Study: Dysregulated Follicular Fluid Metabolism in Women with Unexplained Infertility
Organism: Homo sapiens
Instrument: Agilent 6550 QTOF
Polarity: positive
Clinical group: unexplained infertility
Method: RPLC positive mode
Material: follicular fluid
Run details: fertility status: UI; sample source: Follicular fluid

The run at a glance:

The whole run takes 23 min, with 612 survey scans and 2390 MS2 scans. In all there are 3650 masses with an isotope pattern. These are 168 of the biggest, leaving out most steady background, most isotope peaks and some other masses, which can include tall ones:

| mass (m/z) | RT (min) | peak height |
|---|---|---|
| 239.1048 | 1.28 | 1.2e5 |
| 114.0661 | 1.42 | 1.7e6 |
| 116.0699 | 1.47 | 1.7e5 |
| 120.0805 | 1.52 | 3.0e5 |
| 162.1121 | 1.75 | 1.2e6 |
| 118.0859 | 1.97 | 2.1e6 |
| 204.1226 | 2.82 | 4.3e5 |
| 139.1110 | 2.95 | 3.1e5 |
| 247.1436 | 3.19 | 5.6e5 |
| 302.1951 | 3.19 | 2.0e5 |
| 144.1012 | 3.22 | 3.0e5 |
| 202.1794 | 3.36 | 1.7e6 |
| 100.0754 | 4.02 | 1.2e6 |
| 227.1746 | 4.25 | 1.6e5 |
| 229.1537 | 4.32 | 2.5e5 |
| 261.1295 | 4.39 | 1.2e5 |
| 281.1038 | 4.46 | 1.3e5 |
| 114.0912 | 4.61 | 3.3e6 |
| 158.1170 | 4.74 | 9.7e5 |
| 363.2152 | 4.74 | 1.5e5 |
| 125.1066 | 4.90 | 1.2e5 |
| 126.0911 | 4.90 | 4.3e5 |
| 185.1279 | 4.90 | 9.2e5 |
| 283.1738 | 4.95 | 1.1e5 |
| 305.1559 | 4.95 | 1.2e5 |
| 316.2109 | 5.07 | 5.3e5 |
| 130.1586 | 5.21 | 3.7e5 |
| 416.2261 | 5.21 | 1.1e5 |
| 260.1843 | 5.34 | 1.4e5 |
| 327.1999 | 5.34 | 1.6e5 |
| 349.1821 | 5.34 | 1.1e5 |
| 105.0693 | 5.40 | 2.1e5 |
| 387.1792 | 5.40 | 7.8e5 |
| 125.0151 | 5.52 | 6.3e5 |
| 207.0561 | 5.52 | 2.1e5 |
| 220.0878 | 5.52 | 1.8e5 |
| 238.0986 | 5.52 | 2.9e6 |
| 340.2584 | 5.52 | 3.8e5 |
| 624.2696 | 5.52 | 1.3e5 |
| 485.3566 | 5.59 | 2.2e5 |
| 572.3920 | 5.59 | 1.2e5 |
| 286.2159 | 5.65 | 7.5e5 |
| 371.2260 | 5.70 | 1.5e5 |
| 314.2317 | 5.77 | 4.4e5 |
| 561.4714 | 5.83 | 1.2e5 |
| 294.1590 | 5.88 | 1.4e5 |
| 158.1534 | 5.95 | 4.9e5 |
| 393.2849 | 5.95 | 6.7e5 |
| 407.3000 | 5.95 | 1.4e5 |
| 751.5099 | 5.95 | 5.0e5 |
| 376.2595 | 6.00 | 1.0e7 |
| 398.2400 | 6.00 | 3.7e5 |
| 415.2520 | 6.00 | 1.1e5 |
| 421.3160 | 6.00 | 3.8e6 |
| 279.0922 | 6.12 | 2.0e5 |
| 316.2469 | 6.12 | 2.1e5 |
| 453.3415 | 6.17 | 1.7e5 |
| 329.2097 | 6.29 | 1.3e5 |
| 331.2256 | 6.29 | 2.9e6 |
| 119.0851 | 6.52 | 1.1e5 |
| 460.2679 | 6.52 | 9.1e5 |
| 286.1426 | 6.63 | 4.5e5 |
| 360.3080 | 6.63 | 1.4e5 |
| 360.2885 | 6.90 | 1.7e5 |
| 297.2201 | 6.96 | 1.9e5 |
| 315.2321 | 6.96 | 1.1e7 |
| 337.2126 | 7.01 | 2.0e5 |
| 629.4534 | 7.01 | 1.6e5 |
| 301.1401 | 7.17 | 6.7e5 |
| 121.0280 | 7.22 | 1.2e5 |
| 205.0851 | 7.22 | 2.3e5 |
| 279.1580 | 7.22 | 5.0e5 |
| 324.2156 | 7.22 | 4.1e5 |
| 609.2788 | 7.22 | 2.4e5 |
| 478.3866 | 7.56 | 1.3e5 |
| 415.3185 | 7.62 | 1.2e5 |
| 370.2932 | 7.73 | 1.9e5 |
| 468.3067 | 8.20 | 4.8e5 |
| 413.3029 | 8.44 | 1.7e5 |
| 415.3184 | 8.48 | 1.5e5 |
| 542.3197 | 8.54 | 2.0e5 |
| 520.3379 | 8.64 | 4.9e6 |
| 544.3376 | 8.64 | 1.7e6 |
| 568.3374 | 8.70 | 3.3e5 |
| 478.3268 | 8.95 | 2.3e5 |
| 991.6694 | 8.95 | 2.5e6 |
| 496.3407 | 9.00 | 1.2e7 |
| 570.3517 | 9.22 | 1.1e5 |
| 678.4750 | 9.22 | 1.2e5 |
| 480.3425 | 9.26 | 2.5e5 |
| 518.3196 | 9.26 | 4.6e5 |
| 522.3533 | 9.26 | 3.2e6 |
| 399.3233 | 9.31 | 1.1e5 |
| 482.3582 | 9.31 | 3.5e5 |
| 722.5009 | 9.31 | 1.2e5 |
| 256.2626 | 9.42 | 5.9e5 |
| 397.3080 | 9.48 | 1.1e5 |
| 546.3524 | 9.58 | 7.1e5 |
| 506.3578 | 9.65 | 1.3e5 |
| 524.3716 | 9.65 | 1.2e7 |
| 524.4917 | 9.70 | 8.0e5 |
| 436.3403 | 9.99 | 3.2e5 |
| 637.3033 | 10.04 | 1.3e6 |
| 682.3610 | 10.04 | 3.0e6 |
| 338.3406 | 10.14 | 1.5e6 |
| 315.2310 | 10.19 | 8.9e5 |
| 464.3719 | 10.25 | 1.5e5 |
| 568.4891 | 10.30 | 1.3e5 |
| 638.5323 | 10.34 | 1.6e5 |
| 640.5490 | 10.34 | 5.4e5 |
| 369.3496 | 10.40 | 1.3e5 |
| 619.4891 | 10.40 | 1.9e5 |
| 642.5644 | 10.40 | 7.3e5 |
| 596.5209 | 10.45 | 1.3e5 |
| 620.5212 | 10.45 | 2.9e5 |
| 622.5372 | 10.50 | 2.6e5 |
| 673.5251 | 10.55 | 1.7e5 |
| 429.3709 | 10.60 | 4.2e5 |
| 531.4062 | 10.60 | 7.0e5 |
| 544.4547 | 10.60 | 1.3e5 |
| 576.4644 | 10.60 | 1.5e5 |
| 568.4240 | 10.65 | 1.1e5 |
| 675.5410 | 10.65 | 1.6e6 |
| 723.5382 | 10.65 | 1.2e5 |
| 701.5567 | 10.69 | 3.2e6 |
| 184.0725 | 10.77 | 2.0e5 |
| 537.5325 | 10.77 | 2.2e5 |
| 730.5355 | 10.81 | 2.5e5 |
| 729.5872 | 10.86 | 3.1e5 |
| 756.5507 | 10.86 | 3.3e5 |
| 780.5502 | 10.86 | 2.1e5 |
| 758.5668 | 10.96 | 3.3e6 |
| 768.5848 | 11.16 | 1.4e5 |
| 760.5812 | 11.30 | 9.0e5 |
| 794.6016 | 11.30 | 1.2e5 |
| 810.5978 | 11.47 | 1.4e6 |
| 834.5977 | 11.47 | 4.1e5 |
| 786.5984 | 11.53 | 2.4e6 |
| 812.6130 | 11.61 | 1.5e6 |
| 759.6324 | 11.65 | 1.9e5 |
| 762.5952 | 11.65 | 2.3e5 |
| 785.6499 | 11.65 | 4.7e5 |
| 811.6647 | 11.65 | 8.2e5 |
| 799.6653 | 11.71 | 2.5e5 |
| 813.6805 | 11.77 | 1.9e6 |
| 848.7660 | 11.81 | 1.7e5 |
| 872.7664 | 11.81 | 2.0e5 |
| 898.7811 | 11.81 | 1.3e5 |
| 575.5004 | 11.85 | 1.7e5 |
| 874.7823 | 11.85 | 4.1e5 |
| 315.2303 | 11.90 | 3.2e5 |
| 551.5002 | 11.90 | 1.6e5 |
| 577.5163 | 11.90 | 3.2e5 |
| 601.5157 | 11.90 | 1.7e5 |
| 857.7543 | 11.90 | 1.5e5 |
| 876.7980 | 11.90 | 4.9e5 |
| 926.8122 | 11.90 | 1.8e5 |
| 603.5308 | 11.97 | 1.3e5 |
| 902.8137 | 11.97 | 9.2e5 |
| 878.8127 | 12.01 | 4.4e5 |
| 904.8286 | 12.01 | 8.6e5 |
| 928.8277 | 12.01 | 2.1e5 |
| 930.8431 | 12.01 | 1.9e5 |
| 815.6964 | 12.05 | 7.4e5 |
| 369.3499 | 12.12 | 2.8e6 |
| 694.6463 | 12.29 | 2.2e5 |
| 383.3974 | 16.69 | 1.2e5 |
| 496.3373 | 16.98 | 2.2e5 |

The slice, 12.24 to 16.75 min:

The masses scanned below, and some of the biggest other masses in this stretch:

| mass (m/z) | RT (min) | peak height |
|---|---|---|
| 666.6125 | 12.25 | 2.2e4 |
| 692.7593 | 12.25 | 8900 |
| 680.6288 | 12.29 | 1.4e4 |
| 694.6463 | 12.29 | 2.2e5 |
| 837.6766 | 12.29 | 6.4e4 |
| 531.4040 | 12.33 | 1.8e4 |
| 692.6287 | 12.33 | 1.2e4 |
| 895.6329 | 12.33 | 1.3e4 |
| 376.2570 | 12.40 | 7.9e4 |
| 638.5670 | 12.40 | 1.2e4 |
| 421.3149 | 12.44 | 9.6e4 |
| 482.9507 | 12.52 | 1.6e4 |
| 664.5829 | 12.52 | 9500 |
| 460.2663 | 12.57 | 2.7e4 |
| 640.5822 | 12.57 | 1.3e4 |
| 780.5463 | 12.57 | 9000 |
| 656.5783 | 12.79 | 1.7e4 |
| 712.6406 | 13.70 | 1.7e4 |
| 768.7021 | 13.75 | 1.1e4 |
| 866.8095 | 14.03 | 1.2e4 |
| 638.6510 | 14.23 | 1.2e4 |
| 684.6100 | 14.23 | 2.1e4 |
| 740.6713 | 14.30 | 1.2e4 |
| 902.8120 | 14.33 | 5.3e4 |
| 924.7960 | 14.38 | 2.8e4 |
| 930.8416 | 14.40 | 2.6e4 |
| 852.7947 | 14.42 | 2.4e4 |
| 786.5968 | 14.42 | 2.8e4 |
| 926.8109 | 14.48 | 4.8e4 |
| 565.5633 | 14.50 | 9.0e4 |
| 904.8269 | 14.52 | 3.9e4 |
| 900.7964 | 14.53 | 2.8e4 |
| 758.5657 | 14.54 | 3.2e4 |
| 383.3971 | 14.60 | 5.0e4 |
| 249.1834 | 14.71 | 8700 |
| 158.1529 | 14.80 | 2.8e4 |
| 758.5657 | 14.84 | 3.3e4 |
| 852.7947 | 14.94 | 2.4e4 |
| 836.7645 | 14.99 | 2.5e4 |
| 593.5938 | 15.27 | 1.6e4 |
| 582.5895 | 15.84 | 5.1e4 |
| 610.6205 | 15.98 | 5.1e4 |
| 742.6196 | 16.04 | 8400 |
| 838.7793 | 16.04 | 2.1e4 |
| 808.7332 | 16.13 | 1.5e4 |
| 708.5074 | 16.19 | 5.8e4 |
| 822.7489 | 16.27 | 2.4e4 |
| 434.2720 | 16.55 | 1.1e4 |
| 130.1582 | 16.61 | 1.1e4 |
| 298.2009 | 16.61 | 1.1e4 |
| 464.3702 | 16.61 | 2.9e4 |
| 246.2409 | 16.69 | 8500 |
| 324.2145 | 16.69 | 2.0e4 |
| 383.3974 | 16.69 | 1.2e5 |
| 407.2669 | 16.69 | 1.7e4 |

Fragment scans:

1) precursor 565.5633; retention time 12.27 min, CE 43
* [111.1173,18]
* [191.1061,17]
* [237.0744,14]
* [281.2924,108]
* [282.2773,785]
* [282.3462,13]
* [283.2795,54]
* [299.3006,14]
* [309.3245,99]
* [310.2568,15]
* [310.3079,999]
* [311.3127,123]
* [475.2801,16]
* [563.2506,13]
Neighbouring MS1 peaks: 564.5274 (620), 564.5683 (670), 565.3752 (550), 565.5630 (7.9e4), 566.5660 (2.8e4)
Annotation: [M+H]+ of C36H72N2O2; probably N-[2-(hexadecanoylamino)ethyl]octadecanamide, CCCCCCCCCCCCCCCCCC(=O)NCCNC(=O)CCCCCCCCCCCCCCC or a near isomer. Class: Fatty Acyls.
Peak formulas, by exact mass:
281.2924 C18H37N2+
282.2773 C18H36NO+
309.3245 C20H41N2+
310.3079 C20H40NO+

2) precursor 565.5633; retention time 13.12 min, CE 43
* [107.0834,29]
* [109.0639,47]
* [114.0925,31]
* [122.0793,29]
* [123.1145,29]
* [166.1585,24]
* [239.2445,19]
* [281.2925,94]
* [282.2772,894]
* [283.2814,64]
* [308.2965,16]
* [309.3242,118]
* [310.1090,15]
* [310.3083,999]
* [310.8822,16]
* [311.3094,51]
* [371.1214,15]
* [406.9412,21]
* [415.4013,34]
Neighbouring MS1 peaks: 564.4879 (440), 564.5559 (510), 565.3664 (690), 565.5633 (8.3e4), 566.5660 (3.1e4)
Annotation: [M+H]+ of C36H72N2O2; probably N-[2-(hexadecanoylamino)ethyl]octadecanamide, CCCCCCCCCCCCCCCCCC(=O)NCCNC(=O)CCCCCCCCCCCCCCC or a near isomer.
Peak formulas, by exact mass:
109.0639 C7H9O+
281.2925 C18H37N2+
282.2772 C18H36NO+
309.3242 C20H41N2+
310.3083 C20H40NO+

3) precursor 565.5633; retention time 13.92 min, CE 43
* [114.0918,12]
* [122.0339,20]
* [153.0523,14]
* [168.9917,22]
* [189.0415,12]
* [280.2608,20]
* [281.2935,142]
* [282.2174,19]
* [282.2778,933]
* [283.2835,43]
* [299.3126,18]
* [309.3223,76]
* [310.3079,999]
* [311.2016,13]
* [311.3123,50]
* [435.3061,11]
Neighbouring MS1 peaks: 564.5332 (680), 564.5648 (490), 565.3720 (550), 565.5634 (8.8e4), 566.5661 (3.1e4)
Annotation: [M+H]+ of C36H72N2O2; probably N-[2-(hexadecanoylamino)ethyl]octadecanamide, CCCCCCCCCCCCCCCCCC(=O)NCCNC(=O)CCCCCCCCCCCCCCC or a near isomer.
Peak formulas, by exact mass:
281.2935 C18H37N2+
282.2778 C18H36NO+
310.3079 C20H40NO+

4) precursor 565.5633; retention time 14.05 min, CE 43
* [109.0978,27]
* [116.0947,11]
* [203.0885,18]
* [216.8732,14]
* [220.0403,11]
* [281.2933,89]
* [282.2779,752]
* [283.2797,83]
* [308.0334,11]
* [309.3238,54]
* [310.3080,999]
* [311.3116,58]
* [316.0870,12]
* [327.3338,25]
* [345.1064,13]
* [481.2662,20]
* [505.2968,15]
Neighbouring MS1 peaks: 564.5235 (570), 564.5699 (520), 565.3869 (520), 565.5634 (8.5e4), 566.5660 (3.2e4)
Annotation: [M+H]+ of C36H72N2O2; probably N-[2-(hexadecanoylamino)ethyl]octadecanamide, CCCCCCCCCCCCCCCCCC(=O)NCCNC(=O)CCCCCCCCCCCCCCC or a near isomer. Class: Fatty Acyls.
Peak formulas, by exact mass:
281.2933 C18H37N2+
282.2779 C18H36NO+
309.3238 C20H41N2+
310.3080 C20H40NO+

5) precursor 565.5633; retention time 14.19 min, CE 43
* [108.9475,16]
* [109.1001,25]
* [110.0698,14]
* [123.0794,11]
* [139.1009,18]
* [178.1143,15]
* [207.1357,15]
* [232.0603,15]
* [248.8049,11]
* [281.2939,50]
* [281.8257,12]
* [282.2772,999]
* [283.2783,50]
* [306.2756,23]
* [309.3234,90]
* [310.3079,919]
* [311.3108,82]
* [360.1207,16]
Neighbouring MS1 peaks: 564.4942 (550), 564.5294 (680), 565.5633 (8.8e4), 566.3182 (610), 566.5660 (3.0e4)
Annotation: [M+H]+ of C36H72N2O2; probably N-[2-(hexadecanoylamino)ethyl]octadecanamide, CCCCCCCCCCCCCCCCCC(=O)NCCNC(=O)CCCCCCCCCCCCCCC or a near isomer.
Peak formulas, by exact mass:
281.2939 C18H37N2+
282.2772 C18H36NO+
309.3234 C20H41N2+
310.3079 C20H40NO+

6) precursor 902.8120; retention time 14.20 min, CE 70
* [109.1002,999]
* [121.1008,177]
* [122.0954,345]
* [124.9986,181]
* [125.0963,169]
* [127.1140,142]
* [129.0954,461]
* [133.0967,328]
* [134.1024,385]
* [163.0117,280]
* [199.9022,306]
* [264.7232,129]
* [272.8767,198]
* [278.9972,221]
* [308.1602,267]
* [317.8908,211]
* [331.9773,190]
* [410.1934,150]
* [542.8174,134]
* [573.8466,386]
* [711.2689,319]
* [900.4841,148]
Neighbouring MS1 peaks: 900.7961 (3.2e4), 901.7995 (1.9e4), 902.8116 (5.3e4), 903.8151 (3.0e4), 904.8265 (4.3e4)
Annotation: The ion is C57H108NO6+. Much of the strong signal is not assigned to this ion.

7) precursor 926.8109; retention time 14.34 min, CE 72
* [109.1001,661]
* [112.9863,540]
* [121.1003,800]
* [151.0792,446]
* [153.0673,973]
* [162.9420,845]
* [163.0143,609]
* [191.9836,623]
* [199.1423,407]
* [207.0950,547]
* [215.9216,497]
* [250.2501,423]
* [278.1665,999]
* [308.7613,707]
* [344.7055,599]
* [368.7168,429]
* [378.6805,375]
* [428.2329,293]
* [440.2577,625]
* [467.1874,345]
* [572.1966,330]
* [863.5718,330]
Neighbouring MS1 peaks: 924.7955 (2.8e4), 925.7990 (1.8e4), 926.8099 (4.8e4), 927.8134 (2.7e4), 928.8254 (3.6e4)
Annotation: Tentative composition C59H108NO6+. Much of the strong signal is not assigned to this ion.

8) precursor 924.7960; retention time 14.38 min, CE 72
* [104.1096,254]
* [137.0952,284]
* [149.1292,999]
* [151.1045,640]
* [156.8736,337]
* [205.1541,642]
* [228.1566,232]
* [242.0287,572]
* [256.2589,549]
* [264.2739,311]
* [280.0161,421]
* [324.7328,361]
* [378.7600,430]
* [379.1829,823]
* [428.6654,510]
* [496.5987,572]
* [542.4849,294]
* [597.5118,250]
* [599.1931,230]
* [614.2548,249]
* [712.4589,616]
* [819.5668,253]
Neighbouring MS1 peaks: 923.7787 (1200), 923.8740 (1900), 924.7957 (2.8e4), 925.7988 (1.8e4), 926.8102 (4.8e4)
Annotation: Tentative composition C57H107NNaO6+. Another ion of the same compound would help confirm this. Much of the strong signal is not assigned to this ion.

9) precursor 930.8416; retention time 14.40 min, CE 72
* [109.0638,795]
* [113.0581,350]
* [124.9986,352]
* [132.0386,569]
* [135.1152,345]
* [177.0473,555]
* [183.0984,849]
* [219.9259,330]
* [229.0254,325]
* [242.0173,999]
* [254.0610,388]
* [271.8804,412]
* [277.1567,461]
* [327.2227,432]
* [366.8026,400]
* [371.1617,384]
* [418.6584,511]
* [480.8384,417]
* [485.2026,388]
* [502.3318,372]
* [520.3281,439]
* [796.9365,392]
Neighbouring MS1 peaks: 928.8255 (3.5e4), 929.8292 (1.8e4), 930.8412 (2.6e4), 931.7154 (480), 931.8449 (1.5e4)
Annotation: Tentative composition C59H112NO6+. A better scan would help confirm this. Much of the strong signal is not assigned to this ion.

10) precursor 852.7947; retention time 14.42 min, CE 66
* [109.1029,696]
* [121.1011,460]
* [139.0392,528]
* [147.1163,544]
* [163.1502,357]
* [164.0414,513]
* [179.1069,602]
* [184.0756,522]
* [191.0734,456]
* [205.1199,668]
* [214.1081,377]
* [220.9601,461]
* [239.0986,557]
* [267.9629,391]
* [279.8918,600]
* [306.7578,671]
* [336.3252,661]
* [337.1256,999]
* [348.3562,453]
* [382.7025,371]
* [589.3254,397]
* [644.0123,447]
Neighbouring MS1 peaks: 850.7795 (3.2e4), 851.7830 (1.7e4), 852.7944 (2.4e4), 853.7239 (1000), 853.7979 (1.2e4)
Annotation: Small ions: 147.1163 C11H15+, 121.1011 C9H13+. No formula scored well. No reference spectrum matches.

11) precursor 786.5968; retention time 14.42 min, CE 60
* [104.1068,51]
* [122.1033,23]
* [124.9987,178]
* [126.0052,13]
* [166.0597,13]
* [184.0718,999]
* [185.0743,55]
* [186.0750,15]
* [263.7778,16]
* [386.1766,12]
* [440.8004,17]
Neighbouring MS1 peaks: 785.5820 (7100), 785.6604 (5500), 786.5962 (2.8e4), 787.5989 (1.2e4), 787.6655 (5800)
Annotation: phosphatidylcholine; PC 36:2; C44H84NO8P; [M+H]+.
Peak formulas, by exact mass:
104.1068 C5H14NO+
124.9987 C2H6O4P+
184.0718 C5H15NO4P+

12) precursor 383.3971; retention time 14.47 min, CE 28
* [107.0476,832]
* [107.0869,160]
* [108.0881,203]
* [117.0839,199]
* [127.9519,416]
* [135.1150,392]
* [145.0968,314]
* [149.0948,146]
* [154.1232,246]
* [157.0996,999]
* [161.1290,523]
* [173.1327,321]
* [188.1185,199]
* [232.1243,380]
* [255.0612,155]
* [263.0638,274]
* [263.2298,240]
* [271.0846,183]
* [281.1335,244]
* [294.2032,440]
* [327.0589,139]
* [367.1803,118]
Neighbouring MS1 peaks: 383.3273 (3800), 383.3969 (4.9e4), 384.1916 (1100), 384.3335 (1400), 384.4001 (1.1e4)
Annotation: Small ions: 157.0996 C12H13+. No formula scored well. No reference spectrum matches.

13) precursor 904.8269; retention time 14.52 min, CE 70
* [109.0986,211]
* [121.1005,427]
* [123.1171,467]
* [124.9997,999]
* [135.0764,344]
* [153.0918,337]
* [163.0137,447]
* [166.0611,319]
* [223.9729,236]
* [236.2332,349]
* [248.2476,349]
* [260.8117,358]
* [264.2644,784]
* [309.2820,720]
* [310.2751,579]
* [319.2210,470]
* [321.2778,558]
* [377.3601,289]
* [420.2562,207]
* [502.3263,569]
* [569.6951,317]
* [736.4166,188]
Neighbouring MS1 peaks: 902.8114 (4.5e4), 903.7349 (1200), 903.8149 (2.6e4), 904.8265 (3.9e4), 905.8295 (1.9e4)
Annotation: Tentative composition C57H110NO6+. A better scan would help confirm this. Much of the strong signal is not assigned to this ion.

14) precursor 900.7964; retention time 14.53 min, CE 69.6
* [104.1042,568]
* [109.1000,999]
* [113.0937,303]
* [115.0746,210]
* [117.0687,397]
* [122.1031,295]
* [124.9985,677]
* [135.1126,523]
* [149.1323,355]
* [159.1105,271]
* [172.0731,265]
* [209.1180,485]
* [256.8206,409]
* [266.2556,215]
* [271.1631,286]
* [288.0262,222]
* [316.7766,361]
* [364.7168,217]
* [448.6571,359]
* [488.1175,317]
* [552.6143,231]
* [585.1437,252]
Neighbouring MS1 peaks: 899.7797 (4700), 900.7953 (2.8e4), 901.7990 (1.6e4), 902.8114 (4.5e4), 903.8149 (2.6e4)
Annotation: The ion is C57H106NO6+. Much of the strong signal is not assigned to this ion.

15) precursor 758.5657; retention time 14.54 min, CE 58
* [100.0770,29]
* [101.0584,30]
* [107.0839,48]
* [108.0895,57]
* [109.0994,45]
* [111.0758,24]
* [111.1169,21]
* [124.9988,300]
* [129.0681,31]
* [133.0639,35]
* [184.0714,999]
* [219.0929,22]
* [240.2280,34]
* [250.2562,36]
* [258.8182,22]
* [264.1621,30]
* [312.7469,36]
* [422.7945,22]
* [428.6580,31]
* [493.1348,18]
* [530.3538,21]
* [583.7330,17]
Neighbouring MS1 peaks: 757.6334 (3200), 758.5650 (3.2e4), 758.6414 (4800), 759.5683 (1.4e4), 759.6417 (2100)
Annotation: PC 34:2, C42H80NO8P, [M+H]+; phosphatidylcholine by its class-specific fragments.
Peak formulas, by exact mass:
107.0839 C8H11+
124.9988 C2H6O4P+
184.0714 C5H15NO4P+

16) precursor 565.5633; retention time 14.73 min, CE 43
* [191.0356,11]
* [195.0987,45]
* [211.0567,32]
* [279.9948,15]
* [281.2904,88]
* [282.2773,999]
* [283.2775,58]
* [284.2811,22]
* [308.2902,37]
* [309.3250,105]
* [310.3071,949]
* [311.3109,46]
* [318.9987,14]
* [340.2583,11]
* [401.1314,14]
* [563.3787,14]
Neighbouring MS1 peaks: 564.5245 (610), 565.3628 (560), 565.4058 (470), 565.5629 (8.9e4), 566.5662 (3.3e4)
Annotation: [M+H]+ of C36H72N2O2; probably N-[2-(hexadecanoylamino)ethyl]octadecanamide, CCCCCCCCCCCCCCCCCC(=O)NCCNC(=O)CCCCCCCCCCCCCCC or a near isomer.
Peak formulas, by exact mass:
282.2773 C18H36NO+
309.3250 C20H41N2+

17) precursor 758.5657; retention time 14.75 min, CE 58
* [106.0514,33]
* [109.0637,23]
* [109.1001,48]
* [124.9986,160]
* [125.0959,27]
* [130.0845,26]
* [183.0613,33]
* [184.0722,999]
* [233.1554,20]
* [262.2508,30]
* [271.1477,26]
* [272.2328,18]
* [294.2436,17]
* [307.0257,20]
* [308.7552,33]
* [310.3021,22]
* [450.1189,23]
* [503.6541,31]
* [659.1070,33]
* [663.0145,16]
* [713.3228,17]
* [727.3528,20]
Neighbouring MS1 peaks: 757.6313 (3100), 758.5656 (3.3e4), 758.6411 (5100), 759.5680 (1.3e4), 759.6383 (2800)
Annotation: Fragments are those of a phosphatidylcholine. Mass fits PC 34:2, C42H80NO8P, as [M+H]+. Sum composition; the individual chains are not resolved.
Peak formulas, by exact mass:
109.1001 C8H13+
124.9986 C2H6O4P+
184.0722 C5H15NO4P+

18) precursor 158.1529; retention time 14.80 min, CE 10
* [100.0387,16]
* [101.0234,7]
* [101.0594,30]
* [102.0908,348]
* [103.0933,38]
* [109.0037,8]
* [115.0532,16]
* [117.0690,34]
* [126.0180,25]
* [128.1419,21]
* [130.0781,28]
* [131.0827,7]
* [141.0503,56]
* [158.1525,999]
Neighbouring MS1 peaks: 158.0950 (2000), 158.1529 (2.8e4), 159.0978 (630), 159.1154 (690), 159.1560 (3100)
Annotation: Tentative composition C9H20NO+.
Peak formulas, by exact mass:
102.0908 C5H12NO+ (loss of C4H8)
128.1419 C8H18N+ (loss of CH2O)
158.1525 C9H20NO+ (precursor)

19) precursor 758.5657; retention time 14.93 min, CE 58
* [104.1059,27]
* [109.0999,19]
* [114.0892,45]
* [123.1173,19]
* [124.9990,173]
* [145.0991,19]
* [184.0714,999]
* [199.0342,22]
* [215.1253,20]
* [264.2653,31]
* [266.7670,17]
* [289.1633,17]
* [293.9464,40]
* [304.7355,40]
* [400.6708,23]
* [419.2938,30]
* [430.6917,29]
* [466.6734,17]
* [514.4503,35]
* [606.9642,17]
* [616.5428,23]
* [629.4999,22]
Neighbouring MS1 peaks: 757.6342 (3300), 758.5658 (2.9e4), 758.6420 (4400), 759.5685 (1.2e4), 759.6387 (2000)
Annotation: phosphatidylcholine; PC 34:2; C42H80NO8P; [M+H]+. Sum composition; the individual chains are not resolved.
Peak formulas, by exact mass:
124.9990 C2H6O4P+
184.0714 C5H15NO4P+

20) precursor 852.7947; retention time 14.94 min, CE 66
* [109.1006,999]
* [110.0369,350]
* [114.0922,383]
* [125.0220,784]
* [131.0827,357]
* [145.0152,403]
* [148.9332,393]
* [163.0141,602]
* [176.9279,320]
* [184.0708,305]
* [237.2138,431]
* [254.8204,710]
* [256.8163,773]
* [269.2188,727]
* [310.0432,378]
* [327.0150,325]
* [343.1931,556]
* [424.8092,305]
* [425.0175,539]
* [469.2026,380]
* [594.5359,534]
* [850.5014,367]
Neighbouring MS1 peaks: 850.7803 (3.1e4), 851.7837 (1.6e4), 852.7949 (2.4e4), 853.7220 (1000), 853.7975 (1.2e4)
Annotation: Small ions: 109.1006 C8H13+. No formula scored well. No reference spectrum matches.

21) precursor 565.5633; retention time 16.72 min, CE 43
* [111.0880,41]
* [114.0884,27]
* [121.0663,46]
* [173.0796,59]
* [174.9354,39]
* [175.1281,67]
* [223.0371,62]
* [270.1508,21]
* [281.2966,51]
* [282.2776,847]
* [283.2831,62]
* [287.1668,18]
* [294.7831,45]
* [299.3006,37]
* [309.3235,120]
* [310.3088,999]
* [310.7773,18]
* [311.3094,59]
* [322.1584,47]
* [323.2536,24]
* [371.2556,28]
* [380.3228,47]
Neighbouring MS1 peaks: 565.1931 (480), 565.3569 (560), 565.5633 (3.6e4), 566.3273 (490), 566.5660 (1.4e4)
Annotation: Tentatively N-[2-(hexadecanoylamino)ethyl]octadecanamide, CCCCCCCCCCCCCCCCCC(=O)NCCNC(=O)CCCCCCCCCCCCCCC or a related isomer (C36H72N2O2, [M+H]+). A better scan would help confirm this.
Peak formulas, by exact mass:
282.2776 C18H36NO+
309.3235 C20H41N2+
310.3088 C20H40NO+

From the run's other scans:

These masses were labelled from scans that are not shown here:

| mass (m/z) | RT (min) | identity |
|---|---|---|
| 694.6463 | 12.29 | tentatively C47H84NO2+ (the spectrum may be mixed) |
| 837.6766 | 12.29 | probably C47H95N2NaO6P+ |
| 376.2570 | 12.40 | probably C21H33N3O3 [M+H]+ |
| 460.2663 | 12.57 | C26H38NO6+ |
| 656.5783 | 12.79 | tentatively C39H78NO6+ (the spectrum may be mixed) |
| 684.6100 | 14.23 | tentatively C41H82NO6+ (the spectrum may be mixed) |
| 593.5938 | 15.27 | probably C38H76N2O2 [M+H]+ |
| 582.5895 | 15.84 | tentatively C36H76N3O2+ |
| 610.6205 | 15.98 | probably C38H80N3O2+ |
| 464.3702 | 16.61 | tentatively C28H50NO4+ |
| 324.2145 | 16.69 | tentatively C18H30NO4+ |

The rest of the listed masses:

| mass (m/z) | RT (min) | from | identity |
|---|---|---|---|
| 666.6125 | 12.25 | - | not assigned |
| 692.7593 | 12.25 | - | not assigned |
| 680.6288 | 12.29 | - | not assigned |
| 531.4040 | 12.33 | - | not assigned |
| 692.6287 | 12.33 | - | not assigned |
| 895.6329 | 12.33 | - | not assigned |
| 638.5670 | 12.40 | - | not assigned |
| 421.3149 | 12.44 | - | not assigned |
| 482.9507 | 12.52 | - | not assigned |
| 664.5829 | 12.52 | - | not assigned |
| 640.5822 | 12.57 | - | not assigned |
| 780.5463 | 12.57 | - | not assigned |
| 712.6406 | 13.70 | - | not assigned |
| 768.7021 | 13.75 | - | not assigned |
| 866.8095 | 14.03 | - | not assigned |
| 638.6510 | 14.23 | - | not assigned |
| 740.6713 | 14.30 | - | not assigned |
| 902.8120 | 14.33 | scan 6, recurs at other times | probably C57H108NO6+ (the spectrum may be mixed) (perhaps background, or a peak's tail) |
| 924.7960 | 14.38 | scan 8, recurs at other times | tentatively C57H107NNaO6+ (the spectrum may be mixed) (perhaps background, or a peak's tail) |
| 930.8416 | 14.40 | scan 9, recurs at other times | tentatively C59H112NO6+ (the spectrum may be mixed) (perhaps background, or a peak's tail) |
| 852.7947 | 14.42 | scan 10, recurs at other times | not assigned (perhaps background, or a peak's tail) |
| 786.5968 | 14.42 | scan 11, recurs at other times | PC 36:2, C44H84NO8P [M+H]+ (perhaps background, or a peak's tail) |
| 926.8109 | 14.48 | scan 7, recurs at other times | tentatively C59H108NO6+ (the spectrum may be mixed) (perhaps background, or a peak's tail) |
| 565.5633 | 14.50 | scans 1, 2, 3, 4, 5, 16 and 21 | likely N-[2-(hexadecanoylamino)ethyl]octadecanamide or an isomer, C36H72N2O2 [M+H]+, usually a lab contaminant |
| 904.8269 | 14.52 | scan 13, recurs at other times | tentatively C57H110NO6+ (the spectrum may be mixed) (perhaps background, or a peak's tail) |
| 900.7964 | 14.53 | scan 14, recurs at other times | probably C57H106NO6+ (the spectrum may be mixed) (perhaps background, or a peak's tail) |
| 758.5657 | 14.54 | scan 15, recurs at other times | PC 34:2, C42H80NO8P [M+H]+ (perhaps background, or a peak's tail) |
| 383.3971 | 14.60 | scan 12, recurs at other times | not assigned (perhaps background, or a peak's tail) |
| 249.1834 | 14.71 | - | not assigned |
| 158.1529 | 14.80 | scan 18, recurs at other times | tentatively C9H20NO+ (perhaps background, or a peak's tail) |
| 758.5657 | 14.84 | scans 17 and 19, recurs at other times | PC 34:2, C42H80NO8P [M+H]+ (perhaps background, or a peak's tail) |
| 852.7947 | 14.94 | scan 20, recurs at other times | not assigned (perhaps background, or a peak's tail) |
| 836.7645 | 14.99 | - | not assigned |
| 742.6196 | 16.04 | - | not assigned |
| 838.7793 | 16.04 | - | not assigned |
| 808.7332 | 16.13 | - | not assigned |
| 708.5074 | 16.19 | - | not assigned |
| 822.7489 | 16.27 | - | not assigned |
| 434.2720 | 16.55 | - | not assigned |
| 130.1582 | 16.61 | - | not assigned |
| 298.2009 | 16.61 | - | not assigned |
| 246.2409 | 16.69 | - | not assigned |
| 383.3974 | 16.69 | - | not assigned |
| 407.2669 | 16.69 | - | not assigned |